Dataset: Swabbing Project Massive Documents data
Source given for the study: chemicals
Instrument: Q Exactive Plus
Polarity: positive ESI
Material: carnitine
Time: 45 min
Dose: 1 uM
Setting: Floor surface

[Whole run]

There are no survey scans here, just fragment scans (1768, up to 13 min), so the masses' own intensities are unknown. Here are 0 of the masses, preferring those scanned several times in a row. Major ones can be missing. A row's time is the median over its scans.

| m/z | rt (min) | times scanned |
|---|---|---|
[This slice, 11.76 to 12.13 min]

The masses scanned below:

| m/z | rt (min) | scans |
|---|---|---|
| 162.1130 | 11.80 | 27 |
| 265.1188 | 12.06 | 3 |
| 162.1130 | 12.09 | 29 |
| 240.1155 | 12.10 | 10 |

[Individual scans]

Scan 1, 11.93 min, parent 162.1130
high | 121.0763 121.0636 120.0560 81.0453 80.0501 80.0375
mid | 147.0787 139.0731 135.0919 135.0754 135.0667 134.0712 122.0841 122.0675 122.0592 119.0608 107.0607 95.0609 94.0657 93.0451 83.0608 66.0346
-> Composition C7H16NO3+; not identified further. This scan alone may not settle the call. Some main peaks are unassigned, so the spectrum may be mixed.

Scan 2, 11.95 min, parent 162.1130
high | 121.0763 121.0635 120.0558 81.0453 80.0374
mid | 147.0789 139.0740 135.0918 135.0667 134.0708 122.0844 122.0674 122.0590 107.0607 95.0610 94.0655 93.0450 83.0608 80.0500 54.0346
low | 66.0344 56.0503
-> Composition C7H16NO3+; not identified further. This scan alone may not settle the call. Some main peaks are unassigned, so the spectrum may be mixed.

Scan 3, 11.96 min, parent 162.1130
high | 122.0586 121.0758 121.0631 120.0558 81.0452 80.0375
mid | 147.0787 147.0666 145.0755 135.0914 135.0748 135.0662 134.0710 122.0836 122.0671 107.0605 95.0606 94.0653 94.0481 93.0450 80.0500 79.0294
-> Composition C7H16NO3+; not identified further. This scan alone may not settle the call. Some main peaks are unassigned, so the spectrum may be mixed.

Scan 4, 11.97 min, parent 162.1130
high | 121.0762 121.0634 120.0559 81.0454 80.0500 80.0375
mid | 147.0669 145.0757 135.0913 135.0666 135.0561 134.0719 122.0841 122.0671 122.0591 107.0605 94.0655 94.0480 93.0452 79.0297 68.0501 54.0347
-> Composition C7H16NO3+; not identified further. This scan alone may not settle the call. Some main peaks are unassigned, so the spectrum may be mixed.

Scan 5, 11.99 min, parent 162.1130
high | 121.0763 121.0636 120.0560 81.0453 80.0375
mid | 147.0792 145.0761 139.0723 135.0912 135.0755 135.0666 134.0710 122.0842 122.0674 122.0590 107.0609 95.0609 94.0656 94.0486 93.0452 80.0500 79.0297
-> Composition C7H16NO3+; not identified further. This scan alone may not settle the call. Some main peaks are unassigned, so the spectrum may be mixed.

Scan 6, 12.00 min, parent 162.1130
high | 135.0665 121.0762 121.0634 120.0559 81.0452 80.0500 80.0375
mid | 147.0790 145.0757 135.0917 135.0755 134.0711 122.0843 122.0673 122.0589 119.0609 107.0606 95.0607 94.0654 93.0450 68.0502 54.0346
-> Composition C7H16NO3+; not identified further. This scan alone may not settle the call. Some main peaks are unassigned, so the spectrum may be mixed.

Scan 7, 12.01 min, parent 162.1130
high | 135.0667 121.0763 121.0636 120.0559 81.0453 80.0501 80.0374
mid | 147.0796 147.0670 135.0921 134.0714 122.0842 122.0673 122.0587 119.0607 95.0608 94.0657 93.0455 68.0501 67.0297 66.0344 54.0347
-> Composition C7H16NO3+; not identified further. This scan alone may not settle the call. Some main peaks are unassigned, so the spectrum may be mixed.

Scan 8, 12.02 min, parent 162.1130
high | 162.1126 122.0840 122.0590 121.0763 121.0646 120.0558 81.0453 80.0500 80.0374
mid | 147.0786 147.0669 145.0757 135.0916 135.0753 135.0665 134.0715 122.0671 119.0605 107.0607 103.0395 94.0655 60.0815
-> Composition C7H16NO3+; not identified further. This scan alone may not settle the call. Some main peaks are unassigned, so the spectrum may be mixed.

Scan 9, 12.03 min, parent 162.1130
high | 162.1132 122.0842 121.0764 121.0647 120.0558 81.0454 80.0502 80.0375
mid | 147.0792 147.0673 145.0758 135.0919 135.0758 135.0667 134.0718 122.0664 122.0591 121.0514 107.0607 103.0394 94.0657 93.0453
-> Composition C7H16NO3+; not identified further. This scan alone may not settle the call.

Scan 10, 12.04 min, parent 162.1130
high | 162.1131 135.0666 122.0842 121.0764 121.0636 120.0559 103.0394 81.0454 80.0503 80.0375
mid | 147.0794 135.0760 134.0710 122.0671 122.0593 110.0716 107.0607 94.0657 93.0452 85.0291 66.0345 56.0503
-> Composition C7H16NO3+; not identified further.

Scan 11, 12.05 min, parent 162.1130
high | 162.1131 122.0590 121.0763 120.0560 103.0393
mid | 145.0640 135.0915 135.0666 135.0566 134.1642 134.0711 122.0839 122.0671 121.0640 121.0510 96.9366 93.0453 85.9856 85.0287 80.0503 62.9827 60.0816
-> Composition C7H16NO3+; not identified further.

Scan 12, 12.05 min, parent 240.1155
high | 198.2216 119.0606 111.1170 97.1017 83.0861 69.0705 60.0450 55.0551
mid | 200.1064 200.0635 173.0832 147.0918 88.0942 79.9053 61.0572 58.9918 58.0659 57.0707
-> Ion C13H19ClNO+, likely [M+H]+ of C13H18ClNO; structure open. This scan alone may not settle the call. Estimated probability 0.73.
Fragment ions:
  55.0551: C4H7+
  57.0707: C4H9+
  58.0659: C3H8N+
  60.0450: C2H6NO+
  69.0705: C5H9+
  83.0861: C6H11+
  97.1017: C7H13+
  111.1170: C8H15+

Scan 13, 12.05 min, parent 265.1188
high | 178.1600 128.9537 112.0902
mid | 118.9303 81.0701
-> Best ion formula, uncertain: C13H17N2O4+. This scan alone may not settle the call.

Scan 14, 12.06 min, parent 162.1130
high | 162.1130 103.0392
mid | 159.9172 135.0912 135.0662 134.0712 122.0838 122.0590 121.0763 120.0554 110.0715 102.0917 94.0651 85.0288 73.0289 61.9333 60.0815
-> Composition C7H16NO3+; not identified further.

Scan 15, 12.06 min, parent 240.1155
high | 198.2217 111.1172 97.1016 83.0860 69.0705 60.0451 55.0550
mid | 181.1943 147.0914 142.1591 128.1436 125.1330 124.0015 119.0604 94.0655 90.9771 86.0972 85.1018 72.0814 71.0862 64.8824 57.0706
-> Ion C13H19ClNO+, likely [M+H]+ of C13H18ClNO; structure open. This scan alone may not settle the call. Estimated probability 0.73.
Fragment ions:
  55.0550: C4H7+
  57.0706: C4H9+
  60.0451: C2H6NO+
  69.0705: C5H9+
  71.0862: C5H11+
  72.0814: C4H10N+
  83.0860: C6H11+
  85.1018: C6H13+
  86.0972: C5H12N+
  94.0655: C6H8N+
  97.1016: C7H13+
  111.1172: C8H15+
  125.1330: C9H17+

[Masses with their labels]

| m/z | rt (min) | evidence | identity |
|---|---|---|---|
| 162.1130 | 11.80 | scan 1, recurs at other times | probably C7H16NO3+ (the spectrum may be mixed) (perhaps background, or a peak's tail) |
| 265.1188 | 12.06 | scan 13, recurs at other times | tentatively C13H17N2O4+ (perhaps background, or a peak's tail) |
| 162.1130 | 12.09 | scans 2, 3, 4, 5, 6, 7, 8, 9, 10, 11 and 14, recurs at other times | probably C7H16NO3+ (the spectrum may be mixed) (perhaps background, or a peak's tail) |
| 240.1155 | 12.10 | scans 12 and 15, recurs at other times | probably C13H18ClNO [M+H]+ (perhaps background, or a peak's tail) |